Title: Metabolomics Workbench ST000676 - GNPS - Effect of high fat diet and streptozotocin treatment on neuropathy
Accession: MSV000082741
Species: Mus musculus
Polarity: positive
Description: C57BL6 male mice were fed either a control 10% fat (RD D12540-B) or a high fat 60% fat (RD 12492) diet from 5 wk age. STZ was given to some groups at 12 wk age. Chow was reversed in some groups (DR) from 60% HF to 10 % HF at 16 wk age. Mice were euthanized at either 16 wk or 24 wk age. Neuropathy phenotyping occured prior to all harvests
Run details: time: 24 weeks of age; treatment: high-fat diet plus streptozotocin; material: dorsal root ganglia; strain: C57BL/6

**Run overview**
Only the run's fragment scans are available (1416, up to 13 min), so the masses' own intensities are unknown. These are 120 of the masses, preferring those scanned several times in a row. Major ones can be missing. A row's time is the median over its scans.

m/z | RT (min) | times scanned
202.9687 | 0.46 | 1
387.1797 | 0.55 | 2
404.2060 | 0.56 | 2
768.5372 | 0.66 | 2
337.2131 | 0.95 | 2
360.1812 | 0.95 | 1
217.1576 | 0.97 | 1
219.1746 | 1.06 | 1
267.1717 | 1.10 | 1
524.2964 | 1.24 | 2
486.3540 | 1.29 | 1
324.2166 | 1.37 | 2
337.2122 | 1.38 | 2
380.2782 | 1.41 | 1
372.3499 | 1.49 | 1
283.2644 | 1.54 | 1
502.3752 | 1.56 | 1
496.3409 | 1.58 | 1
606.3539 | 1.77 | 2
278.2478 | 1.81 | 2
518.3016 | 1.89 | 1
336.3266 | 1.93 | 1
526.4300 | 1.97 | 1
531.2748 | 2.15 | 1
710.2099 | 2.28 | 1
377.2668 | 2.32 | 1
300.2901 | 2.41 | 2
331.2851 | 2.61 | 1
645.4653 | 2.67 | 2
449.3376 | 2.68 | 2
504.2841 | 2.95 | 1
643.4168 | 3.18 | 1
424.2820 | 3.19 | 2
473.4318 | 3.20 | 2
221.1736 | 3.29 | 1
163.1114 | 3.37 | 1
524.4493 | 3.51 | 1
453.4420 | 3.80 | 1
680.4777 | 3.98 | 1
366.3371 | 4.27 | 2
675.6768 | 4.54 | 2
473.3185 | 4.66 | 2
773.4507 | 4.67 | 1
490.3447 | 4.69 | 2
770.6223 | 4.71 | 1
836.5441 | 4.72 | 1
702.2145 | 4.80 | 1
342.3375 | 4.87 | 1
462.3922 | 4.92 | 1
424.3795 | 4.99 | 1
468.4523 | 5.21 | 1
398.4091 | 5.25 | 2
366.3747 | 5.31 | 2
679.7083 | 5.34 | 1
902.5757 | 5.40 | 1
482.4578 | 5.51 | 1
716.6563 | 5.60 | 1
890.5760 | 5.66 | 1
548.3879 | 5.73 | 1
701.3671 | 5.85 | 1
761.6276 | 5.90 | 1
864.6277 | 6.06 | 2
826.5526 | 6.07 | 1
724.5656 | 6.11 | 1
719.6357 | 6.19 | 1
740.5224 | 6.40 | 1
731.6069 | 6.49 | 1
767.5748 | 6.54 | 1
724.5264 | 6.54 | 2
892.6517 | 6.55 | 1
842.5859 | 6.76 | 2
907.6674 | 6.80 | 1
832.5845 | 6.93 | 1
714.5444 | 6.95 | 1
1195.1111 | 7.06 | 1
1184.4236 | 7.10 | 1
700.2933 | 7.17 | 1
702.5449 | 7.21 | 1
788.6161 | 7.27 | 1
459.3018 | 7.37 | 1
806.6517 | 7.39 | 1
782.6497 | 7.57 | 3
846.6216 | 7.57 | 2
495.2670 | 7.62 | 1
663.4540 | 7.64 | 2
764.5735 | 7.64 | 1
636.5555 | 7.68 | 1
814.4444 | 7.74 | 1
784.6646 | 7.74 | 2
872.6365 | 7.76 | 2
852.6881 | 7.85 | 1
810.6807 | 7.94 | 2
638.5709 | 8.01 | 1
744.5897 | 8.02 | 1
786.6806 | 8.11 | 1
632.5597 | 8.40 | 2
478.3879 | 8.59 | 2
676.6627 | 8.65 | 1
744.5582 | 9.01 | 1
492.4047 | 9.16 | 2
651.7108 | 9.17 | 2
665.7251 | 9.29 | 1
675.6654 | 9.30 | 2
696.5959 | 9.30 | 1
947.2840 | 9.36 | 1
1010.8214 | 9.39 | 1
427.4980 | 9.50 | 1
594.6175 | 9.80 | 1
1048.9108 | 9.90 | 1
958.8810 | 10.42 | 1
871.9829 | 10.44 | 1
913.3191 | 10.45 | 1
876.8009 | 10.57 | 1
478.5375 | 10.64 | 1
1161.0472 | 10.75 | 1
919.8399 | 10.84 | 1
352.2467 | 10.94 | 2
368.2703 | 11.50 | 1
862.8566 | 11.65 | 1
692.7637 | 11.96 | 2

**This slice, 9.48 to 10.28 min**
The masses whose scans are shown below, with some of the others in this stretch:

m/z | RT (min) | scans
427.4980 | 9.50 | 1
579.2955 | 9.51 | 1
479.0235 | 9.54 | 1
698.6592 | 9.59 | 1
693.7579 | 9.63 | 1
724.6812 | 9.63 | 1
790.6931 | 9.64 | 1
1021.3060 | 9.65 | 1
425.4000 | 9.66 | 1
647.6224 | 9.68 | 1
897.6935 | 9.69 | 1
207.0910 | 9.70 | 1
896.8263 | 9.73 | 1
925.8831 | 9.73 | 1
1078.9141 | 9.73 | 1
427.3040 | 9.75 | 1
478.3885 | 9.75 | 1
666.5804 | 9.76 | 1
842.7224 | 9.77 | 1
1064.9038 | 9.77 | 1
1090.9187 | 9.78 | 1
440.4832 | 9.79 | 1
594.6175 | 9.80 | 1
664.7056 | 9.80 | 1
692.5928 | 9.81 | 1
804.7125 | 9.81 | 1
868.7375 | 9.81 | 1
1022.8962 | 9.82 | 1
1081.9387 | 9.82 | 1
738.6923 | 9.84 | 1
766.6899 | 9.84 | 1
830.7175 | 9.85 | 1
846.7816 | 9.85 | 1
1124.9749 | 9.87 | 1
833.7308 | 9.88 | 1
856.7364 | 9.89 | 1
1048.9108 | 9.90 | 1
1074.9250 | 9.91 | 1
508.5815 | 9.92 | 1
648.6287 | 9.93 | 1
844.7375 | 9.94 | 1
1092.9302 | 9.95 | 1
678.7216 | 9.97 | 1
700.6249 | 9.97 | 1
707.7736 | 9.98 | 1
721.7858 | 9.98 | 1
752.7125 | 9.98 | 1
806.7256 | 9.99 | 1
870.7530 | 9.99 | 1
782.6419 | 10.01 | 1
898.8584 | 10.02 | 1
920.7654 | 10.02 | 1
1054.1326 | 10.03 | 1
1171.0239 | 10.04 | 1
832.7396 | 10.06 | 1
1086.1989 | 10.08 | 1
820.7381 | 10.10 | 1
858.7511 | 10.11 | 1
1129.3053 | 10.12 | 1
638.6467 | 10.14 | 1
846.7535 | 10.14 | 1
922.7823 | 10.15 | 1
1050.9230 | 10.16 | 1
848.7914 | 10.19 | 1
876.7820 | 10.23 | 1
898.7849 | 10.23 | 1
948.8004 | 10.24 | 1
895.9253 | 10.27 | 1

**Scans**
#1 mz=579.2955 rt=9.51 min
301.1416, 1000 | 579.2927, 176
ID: The ion is C32H44NaO8+. This scan alone may not settle the call.
Fragment ions: 301.1416 = C16H22NaO4+ | 579.2927 = precursor

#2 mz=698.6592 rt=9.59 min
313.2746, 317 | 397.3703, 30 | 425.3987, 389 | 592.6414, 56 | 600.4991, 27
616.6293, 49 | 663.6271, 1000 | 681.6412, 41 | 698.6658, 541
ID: Best ion formula, uncertain: C43H88NO5+.
Fragment ions: 313.2746 = C19H37O3+ | 425.3987 = C27H53O3+ | 592.6414 = C40H82NO+ | 663.6271 = C43H83O4+ loss of H2O + NH3 | 681.6412 = C43H85O5+ loss of NH3 | 698.6658 = precursor

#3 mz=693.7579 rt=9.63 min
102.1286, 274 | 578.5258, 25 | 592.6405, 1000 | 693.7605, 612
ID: Likely inorganic or metal-containing ion.

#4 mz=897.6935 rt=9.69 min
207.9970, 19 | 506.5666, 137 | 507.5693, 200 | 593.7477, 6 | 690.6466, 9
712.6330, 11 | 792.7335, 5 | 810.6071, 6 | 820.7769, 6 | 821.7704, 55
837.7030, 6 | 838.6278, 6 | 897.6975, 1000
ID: The ion is C57H94NaO6+. This ion alone may not settle the call.

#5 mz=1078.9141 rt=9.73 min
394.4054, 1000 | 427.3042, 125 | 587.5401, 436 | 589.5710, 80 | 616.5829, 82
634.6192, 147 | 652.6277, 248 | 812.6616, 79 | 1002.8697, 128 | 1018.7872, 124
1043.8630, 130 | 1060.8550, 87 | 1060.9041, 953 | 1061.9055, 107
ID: Best ion formula, uncertain: C65H124NO10+. This scan alone may not settle the call.

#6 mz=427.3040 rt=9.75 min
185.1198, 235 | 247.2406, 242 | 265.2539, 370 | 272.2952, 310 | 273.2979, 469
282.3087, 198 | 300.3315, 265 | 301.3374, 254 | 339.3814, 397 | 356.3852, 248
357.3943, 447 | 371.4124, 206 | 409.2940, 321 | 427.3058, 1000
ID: Best ion formula, uncertain: C24H43O6+. This scan alone may not settle the call.

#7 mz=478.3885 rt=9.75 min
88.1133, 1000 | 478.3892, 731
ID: Best ion formula, uncertain: C29H52NO4+. Class: Steroids and steroid derivatives. This scan alone may not settle the call.
Fragment ions: 88.1133 = C5H14N+ | 478.3892 = precursor

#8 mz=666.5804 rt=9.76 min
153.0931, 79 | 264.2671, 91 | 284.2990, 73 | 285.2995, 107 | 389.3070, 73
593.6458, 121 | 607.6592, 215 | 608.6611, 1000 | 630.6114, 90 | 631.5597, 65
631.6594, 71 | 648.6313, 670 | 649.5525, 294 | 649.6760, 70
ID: Likely inorganic or metal-containing ion. This scan alone may not settle the call.

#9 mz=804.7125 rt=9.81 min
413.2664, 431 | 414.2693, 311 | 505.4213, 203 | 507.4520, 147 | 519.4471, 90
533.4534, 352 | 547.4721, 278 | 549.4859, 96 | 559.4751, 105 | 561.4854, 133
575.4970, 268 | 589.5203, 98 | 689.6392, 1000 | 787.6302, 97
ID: Best ion formula, uncertain: C50H94NO6+. This scan alone may not settle the call.

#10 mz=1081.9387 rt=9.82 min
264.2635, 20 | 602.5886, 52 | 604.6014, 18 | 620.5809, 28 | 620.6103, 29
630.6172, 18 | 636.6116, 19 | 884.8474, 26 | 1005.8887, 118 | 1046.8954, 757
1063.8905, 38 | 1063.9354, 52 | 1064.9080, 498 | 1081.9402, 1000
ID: Ion C64H125N2O10+, likely [M+NH4]+ of C64H121NO10; structure open.
Possible structures for C64H121NO10 [M+NH4]+ (probability): CCCCCCCCCCCCCC=CC(O)C(COC1OC(CO)C(O)C(O)C1O)NC(=O)CCCCCCCCCC=CCCCCCCCCCCCCCCOC(=O)CCCCCCCCCCCCC: 0.09 | CCCCCCC=CCCCCCCCCCC(=O)OC1C(OCC(NC(=O)C(O)CCCCCCCCCCCCCCCCCCCC)C(O)C=CCCCCCCCCCCCCC)OC(CO)C(O)C1O: 0.05 | CCCCCCCCC=CCCCCCCCC(=O)OCCCCCCCCCCCCCCCCCCCCCCCCCC(=O)NC(COC1OC(CO)C(O)C(O)C1O)C(O)C=CCCCCCCCCC: 0.04 | CCCCCCCCC=CCCCCCCCC(=O)OCCCCCCCCCCCCCCCCCCCCCC(=O)NC(COC1OC(CO)C(O)C(O)C1O)C(O)C=CCCCCCCCCCCCCC (in silico): 0.04 | CCCCCCCCC=CCCCCCCCC(=O)OCCCCCCCCCCCCCCCCCCCCCCCC(=O)NC(COC1OC(CO)C(O)C(O)C1O)C(O)C=CCCCCCCCCCCC (in silico): 0.03 | not listed: 0.75
Fragment ions: 602.5886 = C40H76NO2+ | 1005.8887 = C62H119NO8+• | 1046.8954 = C64H120NO9+ loss of H2O + NH3 | 1064.9080 = C64H122NO10+ loss of NH3 | 1081.9402 = precursor

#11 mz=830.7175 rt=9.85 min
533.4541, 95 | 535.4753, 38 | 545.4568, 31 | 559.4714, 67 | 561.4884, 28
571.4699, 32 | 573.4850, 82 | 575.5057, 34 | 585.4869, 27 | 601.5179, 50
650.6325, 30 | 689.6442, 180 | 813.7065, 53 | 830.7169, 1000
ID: Level 3: TG 49:4 | C52H92O6 | [M+NH4]+. Only the total of carbons and double bonds is known.
Fragment ions: 533.4541 = C34H61O4+ | 535.4753 = C34H63O4+ | 545.4568 = C35H61O4+ | 559.4714 = C36H63O4+ | 561.4884 = C36H65O4+ | 571.4699 = C37H63O4+ | 573.4850 = C37H65O4+ | 575.5057 = C37H67O4+ | 585.4869 = C38H65O4+ | 601.5179 = C39H69O4+ | 650.6325 = C46H82O+• | 689.6442 = C45H85O4+ | 830.7169 = precursor

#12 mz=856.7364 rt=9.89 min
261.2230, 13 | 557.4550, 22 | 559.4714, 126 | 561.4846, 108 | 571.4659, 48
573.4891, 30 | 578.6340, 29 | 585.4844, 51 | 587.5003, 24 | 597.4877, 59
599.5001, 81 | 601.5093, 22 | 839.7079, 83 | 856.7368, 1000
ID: Lipid: TG 51:5 (C54H94O6, [M+NH4]+). Sum composition; the individual chains are not resolved.
Fragment ions: 261.2230 = C18H29O+ | 557.4550 = C36H61O4+ | 559.4714 = C36H63O4+ | 561.4846 = C36H65O4+ | 573.4891 = C37H65O4+ | 587.5003 = C38H67O4+ | 597.4877 = C39H65O4+ | 599.5001 = C39H67O4+ | 601.5093 = C38H67NO4+• | 839.7079 = C54H95O6+ loss of NH3 | 856.7368 = precursor

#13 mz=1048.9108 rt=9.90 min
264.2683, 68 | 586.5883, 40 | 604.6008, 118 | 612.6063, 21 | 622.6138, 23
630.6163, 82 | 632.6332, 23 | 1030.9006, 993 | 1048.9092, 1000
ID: Best ion formula, uncertain: C64H122NO9+. Class: Sphingolipids.
Fragment ions: 264.2683 = C18H34N+ | 604.6008 = C40H78NO2+ | 630.6163 = C42H80NO2+ | 1030.9006 = C64H120NO8+ loss of H2O | 1048.9092 = precursor

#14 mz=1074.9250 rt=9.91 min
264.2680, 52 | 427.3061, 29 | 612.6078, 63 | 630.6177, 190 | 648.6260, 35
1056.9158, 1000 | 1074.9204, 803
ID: Ion C66H124NO9+, likely [M+H]+ of C66H123NO9; structure open. Class: Sphingolipids.
Possible structures for C66H123NO9 [M+H]+ (probability): CCCCCCC=CCCCCCCCCCC(=O)OC1C(OCC(NC(=O)CCCCCCCCCCCCCC=CCCCCCCCC)C(O)C=CCCCCCCCCCCCCC)OC(CO)C(O)C1O (in silico): 0.17 | not listed: 0.83
Fragment ions: 264.2680 = C18H34N+ | 612.6078 = C42H78NO+ | 630.6177 = C42H80NO2+ | 1056.9158 = C66H122NO8+ loss of H2O | 1074.9204 = precursor

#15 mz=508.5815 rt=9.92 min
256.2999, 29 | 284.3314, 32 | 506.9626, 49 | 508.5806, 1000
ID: The ion is C35H74N+. Class: Organonitrogen compounds.
Possible structures (probability): N-hexadecyl-N-methyloctadecan-1-amine, CCCCCCCCCCCCCCCCCCN(C)CCCCCCCCCCCCCCCC as [M+H]+: 0.33 | heptadecyl-hexadecyl-dimethylazanium, CCCCCCCCCCCCCCCCC[N+](C)(C)CCCCCCCCCCCCCCCC as [M]+: 0.04 | not listed: 0.63
Fragment ions: 256.2999 = C17H38N+ | 284.3314 = C19H42N+ | 508.5806 = precursor

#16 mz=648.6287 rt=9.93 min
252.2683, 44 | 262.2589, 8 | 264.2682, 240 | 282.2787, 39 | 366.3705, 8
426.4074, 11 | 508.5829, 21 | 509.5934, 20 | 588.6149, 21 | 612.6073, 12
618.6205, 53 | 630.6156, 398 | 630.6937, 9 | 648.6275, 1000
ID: Lipid: Cer 18:1;O2/24:1 (C42H81NO3, [M+H]+).
Fragment ions: 252.2683 = C17H34N+ | 264.2682 = C18H34N+ | 282.2787 = C18H36NO+ | 508.5829 = C35H74N+ | 618.6205 = C41H80NO2+ loss of CH2O | 630.6156 = C42H80NO2+ loss of H2O | 648.6275 = precursor

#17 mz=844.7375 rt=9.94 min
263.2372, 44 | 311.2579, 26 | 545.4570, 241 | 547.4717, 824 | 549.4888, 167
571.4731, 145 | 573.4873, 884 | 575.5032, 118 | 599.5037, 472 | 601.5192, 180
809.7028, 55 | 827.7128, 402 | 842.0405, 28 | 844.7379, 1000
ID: Lipid: TG 50:4 (C53H94O6, [M+NH4]+).
Fragment ions: 263.2372 = C18H31O+ | 545.4570 = C35H61O4+ | 547.4717 = C35H63O4+ | 549.4888 = C35H65O4+ | 571.4731 = C37H63O4+ | 573.4873 = C37H65O4+ | 575.5032 = C37H67O4+ | 599.5037 = C39H67O4+ | 601.5192 = C39H69O4+ | 809.7028 = C53H93O5+ loss of H2O + NH3 | 827.7128 = C53H95O6+ loss of NH3 | 844.7379 = precursor

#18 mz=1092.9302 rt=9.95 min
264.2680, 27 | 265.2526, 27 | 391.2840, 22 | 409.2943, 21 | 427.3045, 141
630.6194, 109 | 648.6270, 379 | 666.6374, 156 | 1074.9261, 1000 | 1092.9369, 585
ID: Ion C66H126NO10+, likely [M+H]+ of C66H125NO10; structure open. Class: Sphingolipids. This scan alone may not settle the call.
Possible structures for C66H125NO10 [M+H]+ (probability): CCCCCCC=CCCCCCCCCCC(=O)OC1C(OCC(NC(=O)C(O)CCCCCCCCCCCCCCCCCCCCCC)C(O)C=CCCCCCCCCCCCCC)OC(CO)C(O)C1O: 0.12 | not listed: 0.88
Fragment ions: 427.3045 = C24H43O6+ | 630.6194 = C42H80NO2+ | 648.6270 = C42H82NO3+ | 666.6374 = C42H84NO4+ | 1074.9261 = C66H124NO9+ loss of H2O | 1092.9369 = precursor

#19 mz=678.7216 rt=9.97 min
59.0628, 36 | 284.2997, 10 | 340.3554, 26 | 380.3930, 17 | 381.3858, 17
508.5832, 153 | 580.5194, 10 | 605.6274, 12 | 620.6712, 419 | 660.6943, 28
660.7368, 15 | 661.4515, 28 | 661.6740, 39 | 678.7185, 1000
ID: Likely inorganic or metal-containing ion.

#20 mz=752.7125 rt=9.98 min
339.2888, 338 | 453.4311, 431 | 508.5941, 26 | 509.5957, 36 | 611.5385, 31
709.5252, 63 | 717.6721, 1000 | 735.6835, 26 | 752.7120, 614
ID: The fragments point to diacylglycerol: DG 18:1_26:0, C47H90O5, [M+NH4]+.
Fragment ions: 339.2888 = C21H39O3+ | 453.4311 = C29H57O3+ | 717.6721 = C47H89O4+ loss of H2O + NH3 | 752.7120 = precursor

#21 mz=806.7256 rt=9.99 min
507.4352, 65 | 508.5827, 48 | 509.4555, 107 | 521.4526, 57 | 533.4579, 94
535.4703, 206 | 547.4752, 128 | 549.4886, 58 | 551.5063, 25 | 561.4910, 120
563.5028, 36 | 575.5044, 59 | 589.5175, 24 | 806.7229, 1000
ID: The ion is C50H96NO6+. Class: Glycerolipids.
Fragment ions: 508.5827 = C35H74N+ | 509.4555 = C32H61O4+ | 533.4579 = C34H61O4+ | 535.4703 = C34H63O4+ | 547.4752 = C35H63O4+ | 549.4886 = C35H65O4+ | 551.5063 = C35H67O4+ | 561.4910 = C36H65O4+ | 563.5028 = C36H67O4+ | 575.5044 = C37H67O4+ | 589.5175 = C38H69O4+ | 806.7229 = precursor

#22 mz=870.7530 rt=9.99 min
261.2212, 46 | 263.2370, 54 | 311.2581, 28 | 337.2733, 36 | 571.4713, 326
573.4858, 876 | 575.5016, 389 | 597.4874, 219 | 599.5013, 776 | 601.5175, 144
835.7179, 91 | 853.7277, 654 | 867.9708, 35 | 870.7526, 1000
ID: Lipid: TG 52:5 (C55H96O6, [M+NH4]+). Sum composition; the individual chains are not resolved.
Fragment ions: 261.2212 = C18H29O+ | 263.2370 = C18H31O+ | 337.2733 = C21H37O3+ | 571.4713 = C37H63O4+ | 573.4858 = C37H65O4+ | 575.5016 = C37H67O4+ | 597.4874 = C39H65O4+ | 599.5013 = C39H67O4+ | 601.5175 = C39H69O4+ | 835.7179 = C55H95O5+ loss of H2O + NH3 | 853.7277 = C55H97O6+ loss of NH3 | 870.7526 = precursor

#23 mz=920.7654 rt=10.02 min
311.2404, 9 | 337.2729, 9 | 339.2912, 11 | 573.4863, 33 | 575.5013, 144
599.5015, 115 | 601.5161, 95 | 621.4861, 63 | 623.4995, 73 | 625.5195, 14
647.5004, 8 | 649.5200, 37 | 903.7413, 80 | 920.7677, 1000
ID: Lipid: TG 56:8 (C59H98O6, [M+NH4]+).
Fragment ions: 337.2729 = C21H37O3+ | 339.2912 = C21H39O3+ | 573.4863 = C37H65O4+ | 575.5013 = C37H67O4+ | 599.5015 = C39H67O4+ | 601.5161 = C39H69O4+ | 621.4861 = C41H65O4+ | 625.5195 = C41H69O4+ | 647.5004 = C43H67O4+ | 649.5200 = C43H69O4+ | 903.7413 = C59H99O6+ loss of NH3 | 920.7677 = precursor

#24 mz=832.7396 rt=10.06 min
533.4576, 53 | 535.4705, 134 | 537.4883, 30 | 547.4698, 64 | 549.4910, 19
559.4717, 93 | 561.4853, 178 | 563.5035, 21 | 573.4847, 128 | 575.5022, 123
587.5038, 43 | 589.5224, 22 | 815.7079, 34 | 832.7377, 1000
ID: [M+NH4]+ of TG 49:3, C52H94O6 (rule-based lipid annotation).
Fragment ions: 533.4576 = C34H61O4+ | 535.4705 = C34H63O4+ | 537.4883 = C34H65O4+ | 547.4698 = C35H63O4+ | 549.4910 = C35H65O4+ | 559.4717 = C36H63O4+ | 561.4853 = C36H65O4+ | 563.5035 = C36H67O4+ | 573.4847 = C37H65O4+ | 575.5022 = C37H67O4+ | 587.5038 = C38H67O4+ | 589.5224 = C38H69O4+ | 815.7079 = C52H95O6+ loss of NH3 | 832.7377 = precursor

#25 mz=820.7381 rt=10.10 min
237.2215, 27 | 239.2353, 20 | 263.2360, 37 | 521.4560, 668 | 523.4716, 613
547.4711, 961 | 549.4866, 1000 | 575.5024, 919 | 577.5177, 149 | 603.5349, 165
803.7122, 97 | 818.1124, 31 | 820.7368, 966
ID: triacylglycerol; TG 48:2; C51H94O6; [M+NH4]+.
Fragment ions: 521.4560 = C33H61O4+ | 523.4716 = C33H63O4+ | 547.4711 = C35H63O4+ | 549.4866 = C35H65O4+ | 575.5024 = C37H67O4+ | 577.5177 = C37H69O4+ | 603.5349 = C39H71O4+ | 803.7122 = C51H95O6+ loss of NH3 | 820.7368 = precursor

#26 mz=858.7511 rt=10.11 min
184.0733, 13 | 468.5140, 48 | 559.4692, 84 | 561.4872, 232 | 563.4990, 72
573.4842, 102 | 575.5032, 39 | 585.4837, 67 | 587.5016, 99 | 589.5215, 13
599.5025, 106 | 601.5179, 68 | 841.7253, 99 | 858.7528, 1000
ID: The ion is C54H100NO6+. Class: Glycerolipids.
Fragment ions: 468.5140 = C31H66NO+ | 559.4692 = C36H63O4+ | 561.4872 = C36H65O4+ | 575.5032 = C37H67O4+ | 587.5016 = C38H67O4+ | 589.5215 = C38H69O4+ | 599.5025 = C39H67O4+ | 601.5179 = C39H69O4+ | 841.7253 = C54H97O6+ loss of NH3 | 858.7528 = precursor

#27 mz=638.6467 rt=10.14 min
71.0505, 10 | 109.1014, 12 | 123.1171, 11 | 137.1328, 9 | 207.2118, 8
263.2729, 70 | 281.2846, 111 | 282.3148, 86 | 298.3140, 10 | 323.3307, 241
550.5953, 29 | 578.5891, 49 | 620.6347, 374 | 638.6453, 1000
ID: Ion C41H84NO3+, likely [M+H]+ of C41H83NO3; structure open.
Fragment ions: 263.2729 = C19H35+ | 281.2846 = C19H37O+ | 282.3148 = C19H40N+ | 323.3307 = C22H43O+ | 550.5953 = C37H76NO+ loss of C4H8O2 | 578.5891 = C38H76NO2+ loss of C3H8O | 620.6347 = C41H82NO2+ loss of H2O | 638.6453 = precursor

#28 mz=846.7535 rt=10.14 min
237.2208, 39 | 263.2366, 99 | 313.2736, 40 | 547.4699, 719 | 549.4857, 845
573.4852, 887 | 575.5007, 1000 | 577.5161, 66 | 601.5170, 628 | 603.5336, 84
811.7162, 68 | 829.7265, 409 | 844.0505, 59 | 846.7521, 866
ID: [M+NH4]+ of TG 50:3, C53H96O6 (rule-based lipid annotation).
Fragment ions: 263.2366 = C18H31O+ | 313.2736 = C19H37O3+ | 547.4699 = C35H63O4+ | 549.4857 = C35H65O4+ | 573.4852 = C37H65O4+ | 575.5007 = C37H67O4+ | 577.5161 = C37H69O4+ | 601.5170 = C39H69O4+ | 603.5336 = C39H71O4+ | 811.7162 = C53H95O5+ loss of H2O + NH3 | 829.7265 = C53H97O6+ loss of NH3 | 846.7521 = precursor

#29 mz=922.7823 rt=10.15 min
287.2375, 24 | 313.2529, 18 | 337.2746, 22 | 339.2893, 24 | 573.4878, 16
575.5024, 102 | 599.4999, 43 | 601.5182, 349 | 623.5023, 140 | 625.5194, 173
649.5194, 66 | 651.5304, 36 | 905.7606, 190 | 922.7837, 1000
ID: Lipid: TG 56:7 (C59H100O6, [M+NH4]+).
Fragment ions: 287.2375 = C20H31O+ | 313.2529 = C22H33O+ | 337.2746 = C21H37O3+ | 339.2893 = C21H39O3+ | 573.4878 = C37H65O4+ | 575.5024 = C37H67O4+ | 601.5182 = C39H69O4+ | 623.5023 = C41H67O4+ | 625.5194 = C41H69O4+ | 649.5194 = C43H69O4+ | 905.7606 = C59H101O6+ loss of NH3 | 922.7837 = precursor

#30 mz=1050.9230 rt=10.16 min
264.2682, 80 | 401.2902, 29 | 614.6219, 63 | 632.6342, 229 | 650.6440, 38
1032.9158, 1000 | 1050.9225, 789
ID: Ion C64H124NO9+, likely [M+H]+ of C64H123NO9; structure open. Class: Sphingolipids.
Possible structures for C64H123NO9 [M+H]+ (probability): CCCCCCCCCCCCCC=CC(O)C(COC1OC(CO)C(O)C(O)C1OC(=O)CCCCCCCCCCCCCCC)NC(=O)CCCCCCCCCCCCCCCCCCCCCCC (in silico): 0.17 | CCCCCCCCCCCCCC=CC(O)C(COC1OC(COC(=O)CCCCCCCCCCCCCCC)C(O)C(O)C1O)NC(=O)CCCCCCCCCCCCCCCCCCCCCCC (in silico): 0.07 | not listed: 0.76
Fragment ions: 264.2682 = C18H34N+ | 614.6219 = C42H80NO+ | 632.6342 = C42H82NO2+ | 1032.9158 = C64H122NO8+ loss of H2O | 1050.9225 = precursor

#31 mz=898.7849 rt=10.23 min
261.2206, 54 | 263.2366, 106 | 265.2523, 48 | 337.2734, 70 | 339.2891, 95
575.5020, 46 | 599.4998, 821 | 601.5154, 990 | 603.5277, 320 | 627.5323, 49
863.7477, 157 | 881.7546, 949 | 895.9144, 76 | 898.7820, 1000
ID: triacylglycerol; TG 54:5; C57H100O6; [M+NH4]+. Sum composition; the individual chains are not resolved.
Fragment ions: 261.2206 = C18H29O+ | 263.2366 = C18H31O+ | 265.2523 = C18H33O+ | 337.2734 = C21H37O3+ | 339.2891 = C21H39O3+ | 575.5020 = C37H67O4+ | 627.5323 = C41H71O4+ | 863.7477 = C57H99O5+ loss of H2O + NH3 | 881.7546 = C57H101O6+ loss of NH3 | 898.7820 = precursor

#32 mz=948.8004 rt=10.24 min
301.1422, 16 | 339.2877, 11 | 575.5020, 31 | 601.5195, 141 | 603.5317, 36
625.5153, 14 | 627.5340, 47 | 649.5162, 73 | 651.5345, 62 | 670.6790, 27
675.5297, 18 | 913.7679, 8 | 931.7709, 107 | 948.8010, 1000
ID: Level 3: TG 58:8 | C61H102O6 | [M+NH4]+.
Fragment ions: 301.1422 = C18H21O4+ | 339.2877 = C21H39O3+ | 575.5020 = C37H67O4+ | 601.5195 = C39H69O4+ | 603.5317 = C39H71O4+ | 627.5340 = C41H71O4+ | 649.5162 = C43H69O4+ | 651.5345 = C43H71O4+ | 913.7679 = C61H101O5+ loss of H2O + NH3 | 931.7709 = C61H103O6+ loss of NH3 | 948.8010 = precursor

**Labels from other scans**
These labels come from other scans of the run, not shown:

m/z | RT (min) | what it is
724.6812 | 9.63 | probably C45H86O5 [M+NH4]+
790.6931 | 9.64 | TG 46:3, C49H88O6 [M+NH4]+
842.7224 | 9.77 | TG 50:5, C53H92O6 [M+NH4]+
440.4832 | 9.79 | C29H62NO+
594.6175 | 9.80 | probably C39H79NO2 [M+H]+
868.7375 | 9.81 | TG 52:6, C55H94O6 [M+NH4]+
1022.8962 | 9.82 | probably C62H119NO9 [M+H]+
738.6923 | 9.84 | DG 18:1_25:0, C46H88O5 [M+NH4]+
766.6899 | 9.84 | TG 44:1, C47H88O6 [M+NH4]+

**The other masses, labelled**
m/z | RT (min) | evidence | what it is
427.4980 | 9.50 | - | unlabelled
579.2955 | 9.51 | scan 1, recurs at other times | probably C32H44NaO8+ (perhaps background, or a peak's tail)
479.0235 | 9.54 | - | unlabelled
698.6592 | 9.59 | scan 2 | tentatively C43H88NO5+
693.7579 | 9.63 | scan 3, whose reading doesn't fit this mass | unlabelled
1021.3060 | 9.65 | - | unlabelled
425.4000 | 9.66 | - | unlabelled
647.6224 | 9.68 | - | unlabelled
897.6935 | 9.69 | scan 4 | probably C57H94NaO6+
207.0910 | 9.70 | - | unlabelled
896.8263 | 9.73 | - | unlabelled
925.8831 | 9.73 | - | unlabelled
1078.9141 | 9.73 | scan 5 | tentatively C65H124NO10+
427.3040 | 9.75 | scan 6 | tentatively C24H43O6+
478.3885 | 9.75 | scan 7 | tentatively C29H52NO4+
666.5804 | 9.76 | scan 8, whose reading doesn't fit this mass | unlabelled
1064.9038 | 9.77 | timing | probably [M+H]+ of the molecule that gives 1081.9387 (C64H121NO10)
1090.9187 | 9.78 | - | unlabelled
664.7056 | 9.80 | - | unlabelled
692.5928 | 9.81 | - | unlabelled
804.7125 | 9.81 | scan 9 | tentatively C50H94NO6+
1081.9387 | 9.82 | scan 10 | probably C64H121NO10 [M+NH4]+
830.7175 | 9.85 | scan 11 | TG 49:4, C52H92O6 [M+NH4]+
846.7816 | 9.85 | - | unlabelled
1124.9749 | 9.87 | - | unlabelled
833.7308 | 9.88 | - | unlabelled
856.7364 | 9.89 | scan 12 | TG 51:5, C54H94O6 [M+NH4]+
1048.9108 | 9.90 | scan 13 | tentatively C64H122NO9+
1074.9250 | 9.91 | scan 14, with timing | probably [M+H-H2O]+ of the molecule that gives 1092.9302 (C66H125NO10)
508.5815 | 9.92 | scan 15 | C35H74N+
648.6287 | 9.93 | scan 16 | Cer 18:1;O2/24:1, C42H81NO3 [M+H]+
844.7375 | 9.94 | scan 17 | TG 50:4, C53H94O6 [M+NH4]+
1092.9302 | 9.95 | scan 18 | probably C66H125NO10 [M+H]+
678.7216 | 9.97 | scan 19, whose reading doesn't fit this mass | unlabelled
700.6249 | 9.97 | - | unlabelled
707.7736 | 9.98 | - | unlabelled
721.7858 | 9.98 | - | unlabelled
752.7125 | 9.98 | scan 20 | DG 18:1_26:0, C47H90O5 [M+NH4]+
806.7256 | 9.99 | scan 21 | C50H96NO6+
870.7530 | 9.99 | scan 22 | TG 52:5, C55H96O6 [M+NH4]+
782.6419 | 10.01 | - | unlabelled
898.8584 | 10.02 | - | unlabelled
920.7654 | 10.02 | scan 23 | TG 56:8, C59H98O6 [M+NH4]+
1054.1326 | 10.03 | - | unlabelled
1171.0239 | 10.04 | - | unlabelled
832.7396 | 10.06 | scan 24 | TG 49:3, C52H94O6 [M+NH4]+
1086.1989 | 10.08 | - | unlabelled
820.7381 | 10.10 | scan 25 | TG 48:2, C51H94O6 [M+NH4]+
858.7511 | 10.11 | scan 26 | C54H100NO6+
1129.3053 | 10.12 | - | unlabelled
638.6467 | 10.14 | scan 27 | probably C41H83NO3 [M+H]+
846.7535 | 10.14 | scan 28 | TG 50:3, C53H96O6 [M+NH4]+
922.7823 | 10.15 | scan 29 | TG 56:7, C59H100O6 [M+NH4]+
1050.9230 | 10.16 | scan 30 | probably C64H123NO9 [M+H]+
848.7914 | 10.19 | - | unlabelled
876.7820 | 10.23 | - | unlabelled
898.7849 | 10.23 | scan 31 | TG 54:5, C57H100O6 [M+NH4]+
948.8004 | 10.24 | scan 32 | TG 58:8, C61H102O6 [M+NH4]+
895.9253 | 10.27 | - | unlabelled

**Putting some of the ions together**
- At 9.82 min, 2 masses probably come from one molecule, C64H121NO10: 1081.9387 [M+NH4]+ and 1064.9038 [M+H]+.
- At 9.95 min, 2 masses probably come from one molecule, C66H125NO10: 1092.9302 [M+H]+ and 1074.9250 [M+H-H2O]+.